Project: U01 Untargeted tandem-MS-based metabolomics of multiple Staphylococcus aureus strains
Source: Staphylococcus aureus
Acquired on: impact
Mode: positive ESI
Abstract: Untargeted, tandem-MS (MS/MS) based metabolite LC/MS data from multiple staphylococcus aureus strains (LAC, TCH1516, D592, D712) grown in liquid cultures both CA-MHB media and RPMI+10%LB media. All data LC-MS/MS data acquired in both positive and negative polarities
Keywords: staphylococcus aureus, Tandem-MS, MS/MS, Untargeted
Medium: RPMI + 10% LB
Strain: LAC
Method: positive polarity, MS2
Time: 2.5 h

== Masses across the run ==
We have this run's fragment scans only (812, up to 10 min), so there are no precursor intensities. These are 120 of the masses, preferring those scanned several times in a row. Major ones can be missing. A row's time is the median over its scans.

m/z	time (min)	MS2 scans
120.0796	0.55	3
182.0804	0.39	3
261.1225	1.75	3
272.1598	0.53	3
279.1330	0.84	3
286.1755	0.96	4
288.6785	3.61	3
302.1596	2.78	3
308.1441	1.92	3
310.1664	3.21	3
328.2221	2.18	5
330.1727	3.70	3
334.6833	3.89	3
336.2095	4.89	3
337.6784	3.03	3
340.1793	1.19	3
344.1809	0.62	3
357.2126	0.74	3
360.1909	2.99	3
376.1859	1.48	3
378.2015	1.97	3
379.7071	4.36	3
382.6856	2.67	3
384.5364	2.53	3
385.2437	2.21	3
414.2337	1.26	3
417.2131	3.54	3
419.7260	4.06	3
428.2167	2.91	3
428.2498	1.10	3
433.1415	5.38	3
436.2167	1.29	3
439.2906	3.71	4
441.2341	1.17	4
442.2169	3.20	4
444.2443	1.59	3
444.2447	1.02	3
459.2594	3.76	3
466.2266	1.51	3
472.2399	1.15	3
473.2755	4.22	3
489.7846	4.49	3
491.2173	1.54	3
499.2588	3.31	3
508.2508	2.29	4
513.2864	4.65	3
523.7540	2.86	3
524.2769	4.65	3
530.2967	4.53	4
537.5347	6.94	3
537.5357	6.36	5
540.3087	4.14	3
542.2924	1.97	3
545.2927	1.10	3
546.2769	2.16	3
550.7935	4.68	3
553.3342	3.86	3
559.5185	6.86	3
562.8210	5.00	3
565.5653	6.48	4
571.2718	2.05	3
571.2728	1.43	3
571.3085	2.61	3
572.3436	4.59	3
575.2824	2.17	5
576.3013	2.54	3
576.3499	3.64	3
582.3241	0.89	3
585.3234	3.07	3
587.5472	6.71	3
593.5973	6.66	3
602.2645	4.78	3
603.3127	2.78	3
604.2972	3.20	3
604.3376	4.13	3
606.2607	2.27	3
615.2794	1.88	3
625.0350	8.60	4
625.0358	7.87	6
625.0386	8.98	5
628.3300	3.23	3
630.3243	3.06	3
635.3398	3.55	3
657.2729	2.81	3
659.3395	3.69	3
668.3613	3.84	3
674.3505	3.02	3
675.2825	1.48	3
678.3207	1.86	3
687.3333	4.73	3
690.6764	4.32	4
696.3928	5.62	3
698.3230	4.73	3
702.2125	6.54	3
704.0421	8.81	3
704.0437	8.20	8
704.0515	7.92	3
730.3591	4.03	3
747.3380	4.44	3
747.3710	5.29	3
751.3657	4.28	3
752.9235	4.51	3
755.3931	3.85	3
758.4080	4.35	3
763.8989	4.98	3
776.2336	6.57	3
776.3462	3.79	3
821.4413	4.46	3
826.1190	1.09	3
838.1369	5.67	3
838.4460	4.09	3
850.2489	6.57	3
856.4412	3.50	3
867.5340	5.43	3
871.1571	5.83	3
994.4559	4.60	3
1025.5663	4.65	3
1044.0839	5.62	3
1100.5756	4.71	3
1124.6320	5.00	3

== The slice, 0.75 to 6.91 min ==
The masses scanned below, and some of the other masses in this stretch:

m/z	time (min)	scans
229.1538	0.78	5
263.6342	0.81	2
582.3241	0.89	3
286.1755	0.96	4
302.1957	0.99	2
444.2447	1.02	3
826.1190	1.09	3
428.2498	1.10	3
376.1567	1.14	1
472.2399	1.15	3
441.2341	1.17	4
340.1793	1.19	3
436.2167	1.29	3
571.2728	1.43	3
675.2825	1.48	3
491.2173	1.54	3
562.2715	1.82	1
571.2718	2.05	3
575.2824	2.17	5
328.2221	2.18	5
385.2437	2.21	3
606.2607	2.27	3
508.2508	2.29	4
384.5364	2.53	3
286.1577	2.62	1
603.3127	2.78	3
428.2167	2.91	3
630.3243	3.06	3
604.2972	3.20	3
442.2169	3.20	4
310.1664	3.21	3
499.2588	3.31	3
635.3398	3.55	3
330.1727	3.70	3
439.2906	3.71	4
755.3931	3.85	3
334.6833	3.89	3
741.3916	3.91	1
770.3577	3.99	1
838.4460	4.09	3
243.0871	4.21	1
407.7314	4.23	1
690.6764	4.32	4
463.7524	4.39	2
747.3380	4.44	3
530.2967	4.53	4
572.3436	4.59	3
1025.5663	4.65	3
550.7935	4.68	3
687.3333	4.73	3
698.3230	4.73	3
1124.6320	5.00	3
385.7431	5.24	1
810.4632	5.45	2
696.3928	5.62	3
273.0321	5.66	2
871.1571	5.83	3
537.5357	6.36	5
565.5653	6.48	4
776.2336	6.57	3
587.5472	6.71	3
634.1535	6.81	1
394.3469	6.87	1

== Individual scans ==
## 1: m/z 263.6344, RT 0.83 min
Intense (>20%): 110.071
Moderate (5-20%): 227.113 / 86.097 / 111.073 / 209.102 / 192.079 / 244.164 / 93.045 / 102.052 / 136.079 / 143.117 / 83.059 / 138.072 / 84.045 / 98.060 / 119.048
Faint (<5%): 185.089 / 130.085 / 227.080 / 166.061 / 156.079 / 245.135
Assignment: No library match. No formula scored well.

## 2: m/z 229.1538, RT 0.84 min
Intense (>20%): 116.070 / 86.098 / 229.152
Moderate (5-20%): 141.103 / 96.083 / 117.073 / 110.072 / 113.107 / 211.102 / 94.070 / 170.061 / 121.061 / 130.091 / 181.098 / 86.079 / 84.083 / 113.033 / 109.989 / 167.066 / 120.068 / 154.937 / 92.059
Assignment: C11H21N2O3+; most likely C11H20N2O3 as [M+H]+. No structure assigned. Class: Carboxylic acids and derivatives.
Peaks:
- 113.033 C4H5N2O2+
- 113.107 C6H13N2+
- 116.070 C5H10NO2+
- 229.152 precursor

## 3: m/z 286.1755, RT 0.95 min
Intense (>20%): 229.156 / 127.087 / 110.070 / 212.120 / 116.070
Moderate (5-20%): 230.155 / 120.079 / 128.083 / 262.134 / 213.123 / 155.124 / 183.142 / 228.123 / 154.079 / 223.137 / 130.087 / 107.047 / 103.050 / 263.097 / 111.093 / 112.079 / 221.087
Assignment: Ion formula probably C13H24N3O4+.
Peaks:
- 103.050 C3H7N2O2+
- 110.070 C5H8N3+
- 116.070 C5H10NO2+
- 120.079 C8H10N+
- 127.087 C6H11N2O+
- 130.087 C6H12NO2+
- 228.123 C11H18NO4+
Chance of each structure for C13H23N3O4 [M+H]+:
- Gly-Pro-Leu, CC(C)CC(NC(=O)C1CCCN1C(=O)CN)C(=O)O, p=0.14
- CC(C)C(NC(=O)C1CCN(C(=O)CN)CC1)C(=O)O, p=0.05
- CC(C)CC(N)C(=O)NCC(=O)N1CCCC1C(=O)O, p=0.04
- Gly-Pro-Ile, CCC(C)C(NC(=O)C1CCCN1C(=O)CN)C(=O)O, p=0.04
- other, p=0.73

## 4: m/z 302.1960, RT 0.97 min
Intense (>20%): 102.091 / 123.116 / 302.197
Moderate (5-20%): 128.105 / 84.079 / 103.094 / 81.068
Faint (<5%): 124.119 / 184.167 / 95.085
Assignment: Tentatively CC1(C)CC(OC(=O)CCC(=O)O)CC(C)(C)N1CCO (C15H27NO5, [M+H]+).
Peaks:
- 81.068 C6H9+
- 84.079 C5H10N+
- 102.091 C5H12NO+
- 123.116 C9H15+
- 128.105 C7H14NO+
- 302.197 precursor
Chance of each structure for C15H27NO5 [M+H]+:
- CC1(C)CC(OC(=O)CCC(=O)O)CC(C)(C)N1CCO, p=0.65
- CC1(C)CC(O)CC(C)(C)N1CCOC(=O)CCC(=O)O, p=0.05
- CCON1C(C)(C)CC(OC(=O)CCC(=O)O)CC1(C)C, p=0.04
- CC(O)N1C(C)(C)CC(OC(=O)CCC(=O)O)CC1(C)C, p=0.03
- other, p=0.23

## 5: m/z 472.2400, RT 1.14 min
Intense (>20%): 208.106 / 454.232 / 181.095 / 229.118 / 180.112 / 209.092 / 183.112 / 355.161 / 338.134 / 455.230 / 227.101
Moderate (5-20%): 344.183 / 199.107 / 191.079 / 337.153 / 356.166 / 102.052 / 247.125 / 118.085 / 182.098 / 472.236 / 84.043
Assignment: C20H34N5O8+; most likely C20H33N5O8 as [M+H]+. No structure assigned.
Peaks:
- 84.043 C4H6NO+
- 118.085 C5H12NO2+
- 180.112 C9H14N3O+
- 181.095 C9H13N2O2+
- 183.112 C9H15N2O2+
- 199.107 C9H15N2O3+
- 208.106 C10H14N3O2+
- 209.092 C10H13N2O3+
- 227.101 C10H15N2O4+
- 229.118 C10H17N2O4+
- 338.134 C15H20N3O6+
- 472.236 precursor
Chance of each structure for C20H33N5O8 [M+H]+:
- CC(C)C(NC(=O)C(CCC(=O)O)NC(=O)C1CCCN1C(=O)C(N)CCC(N)=O)C(=O)O (in silico), p=0.13
- CC(C)C(NC(=O)C(CCC(=O)O)NC(=O)C(CCC(N)=O)NC(=O)C1CCCN1)C(=O)O (in silico), p=0.03
- other, p=0.84

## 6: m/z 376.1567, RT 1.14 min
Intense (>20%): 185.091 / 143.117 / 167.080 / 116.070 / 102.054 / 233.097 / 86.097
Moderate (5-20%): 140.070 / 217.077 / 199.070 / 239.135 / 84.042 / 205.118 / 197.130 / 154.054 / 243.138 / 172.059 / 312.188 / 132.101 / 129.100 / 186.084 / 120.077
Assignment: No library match. No formula scored well. Small ions: 116.070 C5H10NO2+, 102.054 C4H8NO2+, 86.097 C5H12N+.

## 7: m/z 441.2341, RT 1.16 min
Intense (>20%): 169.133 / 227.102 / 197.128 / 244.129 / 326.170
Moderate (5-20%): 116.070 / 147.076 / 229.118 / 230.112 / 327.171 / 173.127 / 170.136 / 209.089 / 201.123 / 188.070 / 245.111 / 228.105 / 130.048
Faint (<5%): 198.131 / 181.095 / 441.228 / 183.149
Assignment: C20H33N4O7+; most likely C20H32N4O7 as [M+H]+. No structure assigned. This scan alone may not settle the call.
Peaks:
- 116.070 C5H10NO2+
- 130.048 C5H8NO3+
- 147.076 C5H11N2O3+
- 169.133 C9H17N2O+
- 173.127 C8H17N2O2+
- 181.095 C9H13N2O2+
- 188.070 C11H10NO2+
- 197.128 C10H17N2O2+
- 201.123 C9H17N2O3+
- 227.102 C10H15N2O4+
- 229.118 C10H17N2O4+
- 230.112 C9H16N3O4+
- 245.111 C10H17N2O5+
- 326.170 C15H24N3O5+
- 441.228 precursor

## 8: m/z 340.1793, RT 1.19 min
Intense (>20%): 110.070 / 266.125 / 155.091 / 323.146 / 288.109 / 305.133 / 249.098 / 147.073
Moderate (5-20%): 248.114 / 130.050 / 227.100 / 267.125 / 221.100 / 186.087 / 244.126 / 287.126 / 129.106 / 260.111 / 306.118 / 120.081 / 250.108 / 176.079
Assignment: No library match. No formula scored well. Small ions: 120.081 C8H10N+.

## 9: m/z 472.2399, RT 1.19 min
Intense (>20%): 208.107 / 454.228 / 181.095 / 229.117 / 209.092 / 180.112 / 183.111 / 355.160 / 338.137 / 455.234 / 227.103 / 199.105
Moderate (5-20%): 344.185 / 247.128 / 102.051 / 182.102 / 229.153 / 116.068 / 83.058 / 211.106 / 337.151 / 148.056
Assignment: Ion formula probably C20H34N5O8+.
Peaks:
- 180.112 C9H14N3O+
- 181.095 C9H13N2O2+
- 183.111 C9H15N2O2+
- 199.105 C9H15N2O3+
- 208.107 C10H14N3O2+
- 209.092 C10H13N2O3+
- 211.106 C10H15N2O3+
- 227.103 C10H15N2O4+
- 229.117 C10H17N2O4+
- 229.153 C11H21N2O3+
- 247.128 C10H19N2O5+
- 355.160 C15H23N4O6+
- 454.228 C20H32N5O7+
Chance of each structure for C20H33N5O8 [M+H]+:
- CC(C)C(NC(=O)C(CCC(=O)O)NC(=O)C1CCCN1C(=O)C(N)CCC(N)=O)C(=O)O (in silico), p=0.13
- CC(C)C(NC(=O)C(CCC(=O)O)NC(=O)C(CCC(N)=O)NC(=O)C1CCCN1)C(=O)O (in silico), p=0.03
- other, p=0.84

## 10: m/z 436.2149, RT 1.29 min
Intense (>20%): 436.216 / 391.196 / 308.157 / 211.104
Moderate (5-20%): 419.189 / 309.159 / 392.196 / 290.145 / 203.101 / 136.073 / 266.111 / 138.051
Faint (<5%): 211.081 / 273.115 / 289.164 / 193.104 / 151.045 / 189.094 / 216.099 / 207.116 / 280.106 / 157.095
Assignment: C18H31N5NaO6+; most likely C18H31N5O6 as [M+Na]+. No structure assigned. Class: Polypeptides.
Peaks:
- 419.189 C18H28N4NaO6+
- 436.216 precursor
Chance of each structure for C18H31N5O6 [M+Na]+:
- CC(C)CC(N)C(=O)NCC(=O)N1CCCC1C(=O)NC(CCC(N)=O)C(=O)O (in silico), p=0.07
- CCC(C)C(N)C(=O)NCC(=O)N1CCCC1C(=O)NC(CCC(N)=O)C(=O)O (in silico), p=0.03
- other, p=0.90

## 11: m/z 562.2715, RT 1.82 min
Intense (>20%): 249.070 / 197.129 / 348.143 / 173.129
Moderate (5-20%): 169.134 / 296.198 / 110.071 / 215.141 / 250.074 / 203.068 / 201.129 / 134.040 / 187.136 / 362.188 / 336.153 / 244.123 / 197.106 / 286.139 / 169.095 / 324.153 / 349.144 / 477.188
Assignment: Ion formula probably C23H40N5O11+. The call may need more than this one scan.
Peaks:
- 110.071 C5H8N3+
- 169.095 C8H13N2O2+
- 197.106 C13H13N2+
- 197.129 C15H17+
- 203.068 C12H11O3+
- 215.141 C15H19O+
- 244.123 C5H18N5O6+
- 249.070 C8H13N2O7+
- 296.198 C20H26NO+
- 324.153 C15H22N3O5+
- 336.153 C16H22N3O5+

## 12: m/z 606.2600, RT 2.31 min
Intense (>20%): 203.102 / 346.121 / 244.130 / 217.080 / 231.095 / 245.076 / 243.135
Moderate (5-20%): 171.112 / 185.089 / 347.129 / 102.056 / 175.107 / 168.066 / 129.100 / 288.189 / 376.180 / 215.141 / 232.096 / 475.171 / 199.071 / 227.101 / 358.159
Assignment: C24H40N5O13+; most likely C24H39N5O13 as [M+H]+. No structure assigned. This scan alone may not settle the call.
Peaks:
- 168.066 C8H10NO3+
- 171.112 C8H15N2O2+
- 175.107 C7H15N2O3+
- 199.071 C8H11N2O4+
- 203.102 C8H15N2O4+
- 215.141 C15H19O+
- 217.080 C8H13N2O5+
- 227.101 C10H15N2O4+
- 231.095 C9H15N2O5+
- 245.076 C9H13N2O6+
- 288.189 C13H26N3O4+
- 346.121 C13H20N3O8+
- 358.159 C15H24N3O7+

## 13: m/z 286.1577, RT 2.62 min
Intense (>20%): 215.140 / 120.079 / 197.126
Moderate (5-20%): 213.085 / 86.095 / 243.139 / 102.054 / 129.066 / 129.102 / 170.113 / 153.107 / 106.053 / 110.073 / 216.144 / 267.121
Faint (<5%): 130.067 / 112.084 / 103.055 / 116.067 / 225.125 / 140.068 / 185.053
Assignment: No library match. Ranked ion formulas (unconfirmed): C13H24N3O2S+ 0.10. Small ions: 102.054 C4H8NO2+, 86.095 C5H12N+.

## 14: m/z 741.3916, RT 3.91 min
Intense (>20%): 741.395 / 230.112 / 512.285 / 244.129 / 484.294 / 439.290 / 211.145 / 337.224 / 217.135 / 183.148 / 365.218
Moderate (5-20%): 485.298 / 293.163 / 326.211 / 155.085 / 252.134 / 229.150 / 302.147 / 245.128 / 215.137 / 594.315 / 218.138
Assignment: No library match. No formula scored well. Small ions: 155.085 C12H11+.

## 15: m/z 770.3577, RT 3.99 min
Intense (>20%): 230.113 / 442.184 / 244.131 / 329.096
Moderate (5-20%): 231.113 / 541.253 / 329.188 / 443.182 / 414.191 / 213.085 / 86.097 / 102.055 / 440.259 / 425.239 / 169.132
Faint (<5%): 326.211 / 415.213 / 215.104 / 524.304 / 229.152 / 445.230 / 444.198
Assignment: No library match. No formula scored well. Small ions: 102.055 C4H8NO2+, 86.097 C5H12N+.

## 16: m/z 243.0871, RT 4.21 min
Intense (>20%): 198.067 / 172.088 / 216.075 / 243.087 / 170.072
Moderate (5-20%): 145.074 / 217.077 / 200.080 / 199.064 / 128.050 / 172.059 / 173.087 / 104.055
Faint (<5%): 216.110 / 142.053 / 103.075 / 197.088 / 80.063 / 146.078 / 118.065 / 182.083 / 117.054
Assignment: The ion is C12H11N4O2+. This scan alone may not settle the call.

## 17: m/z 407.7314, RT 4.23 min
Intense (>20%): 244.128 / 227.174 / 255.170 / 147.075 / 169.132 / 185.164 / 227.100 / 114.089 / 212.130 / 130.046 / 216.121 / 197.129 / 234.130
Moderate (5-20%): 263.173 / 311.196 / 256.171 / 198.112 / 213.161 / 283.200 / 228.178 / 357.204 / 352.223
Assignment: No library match. No formula scored well. Small ions: 147.075 C5H11N2O3+.

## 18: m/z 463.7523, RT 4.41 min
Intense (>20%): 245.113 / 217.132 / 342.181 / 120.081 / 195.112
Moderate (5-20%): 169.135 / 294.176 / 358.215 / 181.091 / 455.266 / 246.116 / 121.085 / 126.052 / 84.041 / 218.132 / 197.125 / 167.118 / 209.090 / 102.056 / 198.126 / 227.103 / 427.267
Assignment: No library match. No formula scored well. Small ions: 167.118 C9H15N2O+, 121.085 C5H13O3+.

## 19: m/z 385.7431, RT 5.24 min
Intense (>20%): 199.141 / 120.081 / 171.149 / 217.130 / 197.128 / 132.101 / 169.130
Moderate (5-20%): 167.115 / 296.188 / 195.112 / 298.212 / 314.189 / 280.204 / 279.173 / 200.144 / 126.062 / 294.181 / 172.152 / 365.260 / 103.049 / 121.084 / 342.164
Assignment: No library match. No formula scored well. Small ions: 120.081 C8H10N+, 103.049 C3H7N2O2+.

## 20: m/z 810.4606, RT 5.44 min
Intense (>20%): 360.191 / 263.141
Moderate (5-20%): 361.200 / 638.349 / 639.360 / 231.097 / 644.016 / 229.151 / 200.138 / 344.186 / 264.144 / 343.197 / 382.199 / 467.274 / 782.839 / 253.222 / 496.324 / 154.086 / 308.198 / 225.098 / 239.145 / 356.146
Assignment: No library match. No formula scored well. Small ions: 154.086 C8H12NO2+.

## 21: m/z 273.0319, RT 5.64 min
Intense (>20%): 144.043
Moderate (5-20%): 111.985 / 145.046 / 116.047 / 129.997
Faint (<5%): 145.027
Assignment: Likely Indolokine A5, O=C(O)c1csc(C(=O)c2c[nH]c3ccccc23)n1 (C13H8N2O3S, [M+H]+). Class: Indoles and derivatives.
Peaks:
- 111.985 C4H2NOS+
- 144.043 C9H6NO+ from *C(=O)c1c[nH]c2ccccc12
Chance of each structure for C13H8N2O3S [M+H]+:
- Indolokine A5, O=C(O)c1csc(C(=O)c2c[nH]c3ccccc23)n1, p=0.74
- 1H-indole-3-carbonyl 1,3-thiazole-4-carboxylate, O=C(OC(=O)c1c[nH]c2ccccc12)c1cscn1, p=0.03
- other, p=0.23

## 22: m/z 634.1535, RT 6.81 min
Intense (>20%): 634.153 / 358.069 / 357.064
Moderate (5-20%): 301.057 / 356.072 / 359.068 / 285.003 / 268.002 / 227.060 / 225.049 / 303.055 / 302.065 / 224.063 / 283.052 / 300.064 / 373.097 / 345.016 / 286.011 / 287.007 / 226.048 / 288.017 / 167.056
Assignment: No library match. Ranked ion formulas (unconfirmed): C30H29NNaO13+ 0.08.

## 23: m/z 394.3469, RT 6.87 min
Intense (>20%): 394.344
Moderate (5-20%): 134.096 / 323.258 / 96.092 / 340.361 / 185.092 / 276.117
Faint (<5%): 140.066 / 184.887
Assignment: Tentatively DODPA, CC(C)(C)CC(C)(C)c1ccc(Nc2ccc(C(C)(C)CC(C)(C)C)cc2)cc1 (C28H43N, [M+H]+).
Peaks:
- 134.096 C9H12N+
- 394.344 precursor
Chance of each structure for C28H43N [M+H]+:
- DODPA, CC(C)(C)CC(C)(C)c1ccc(Nc2ccc(C(C)(C)CC(C)(C)C)cc2)cc1, p=0.57
- other, p=0.43

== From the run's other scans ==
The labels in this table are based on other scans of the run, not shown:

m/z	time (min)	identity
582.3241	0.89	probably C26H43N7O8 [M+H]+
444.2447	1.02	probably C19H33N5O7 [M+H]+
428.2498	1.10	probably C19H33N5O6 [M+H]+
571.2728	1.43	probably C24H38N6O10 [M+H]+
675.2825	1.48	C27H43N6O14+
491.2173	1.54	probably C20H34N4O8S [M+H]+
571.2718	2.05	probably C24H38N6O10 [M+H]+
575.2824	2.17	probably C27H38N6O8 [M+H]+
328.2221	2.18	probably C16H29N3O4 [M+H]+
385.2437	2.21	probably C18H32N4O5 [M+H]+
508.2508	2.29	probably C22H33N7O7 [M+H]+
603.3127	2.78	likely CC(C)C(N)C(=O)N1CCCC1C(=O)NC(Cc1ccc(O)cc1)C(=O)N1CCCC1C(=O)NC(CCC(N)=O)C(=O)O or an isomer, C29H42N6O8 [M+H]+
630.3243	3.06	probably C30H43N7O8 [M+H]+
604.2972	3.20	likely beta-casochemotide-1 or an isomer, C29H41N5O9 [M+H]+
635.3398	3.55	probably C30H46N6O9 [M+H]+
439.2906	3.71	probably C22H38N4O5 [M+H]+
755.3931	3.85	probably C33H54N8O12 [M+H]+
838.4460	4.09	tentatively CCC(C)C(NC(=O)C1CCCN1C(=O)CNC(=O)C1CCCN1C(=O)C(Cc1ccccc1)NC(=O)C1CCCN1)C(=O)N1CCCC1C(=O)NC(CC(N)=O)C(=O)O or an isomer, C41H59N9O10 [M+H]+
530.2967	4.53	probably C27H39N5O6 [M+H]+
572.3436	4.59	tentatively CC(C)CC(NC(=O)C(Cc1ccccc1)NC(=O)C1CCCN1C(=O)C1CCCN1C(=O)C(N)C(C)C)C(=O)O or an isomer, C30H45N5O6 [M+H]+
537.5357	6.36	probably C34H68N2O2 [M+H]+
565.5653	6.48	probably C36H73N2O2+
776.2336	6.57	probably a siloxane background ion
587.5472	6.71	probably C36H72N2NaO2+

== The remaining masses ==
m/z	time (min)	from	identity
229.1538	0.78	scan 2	probably C11H20N2O3 [M+H]+
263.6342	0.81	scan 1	unknown
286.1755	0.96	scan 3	tentatively C13H24N3O4+
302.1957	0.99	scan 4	tentatively CC1(C)CC(OC(=O)CCC(=O)O)CC(C)(C)N1CCO, C15H27NO5 [M+H]+, usually a lab contaminant
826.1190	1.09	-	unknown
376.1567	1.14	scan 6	unknown
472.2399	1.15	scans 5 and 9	probably C20H33N5O8 [M+H]+
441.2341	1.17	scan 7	probably C20H32N4O7 [M+H]+
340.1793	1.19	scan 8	unknown
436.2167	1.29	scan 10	probably C18H31N5O6 [M+Na]+
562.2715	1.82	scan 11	tentatively C23H40N5O11+
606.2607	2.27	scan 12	probably C24H39N5O13 [M+H]+
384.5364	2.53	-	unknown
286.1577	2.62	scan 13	unknown
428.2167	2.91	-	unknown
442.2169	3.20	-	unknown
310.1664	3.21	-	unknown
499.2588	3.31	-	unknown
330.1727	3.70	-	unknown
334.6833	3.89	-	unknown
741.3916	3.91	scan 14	unknown
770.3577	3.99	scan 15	unknown
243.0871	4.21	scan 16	probably C12H11N4O2+
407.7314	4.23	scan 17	unknown
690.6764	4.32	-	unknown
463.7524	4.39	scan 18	unknown
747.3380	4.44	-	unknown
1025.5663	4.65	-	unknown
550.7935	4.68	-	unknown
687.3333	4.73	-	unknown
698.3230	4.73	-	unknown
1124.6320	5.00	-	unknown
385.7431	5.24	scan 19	unknown
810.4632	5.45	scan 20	unknown
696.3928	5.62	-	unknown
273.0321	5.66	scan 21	likely Indolokine A5, C13H8N2O3S [M+H]+
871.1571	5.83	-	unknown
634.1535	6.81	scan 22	unknown
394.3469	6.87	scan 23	tentatively DODPA, C28H43N [M+H]+, usually a lab contaminant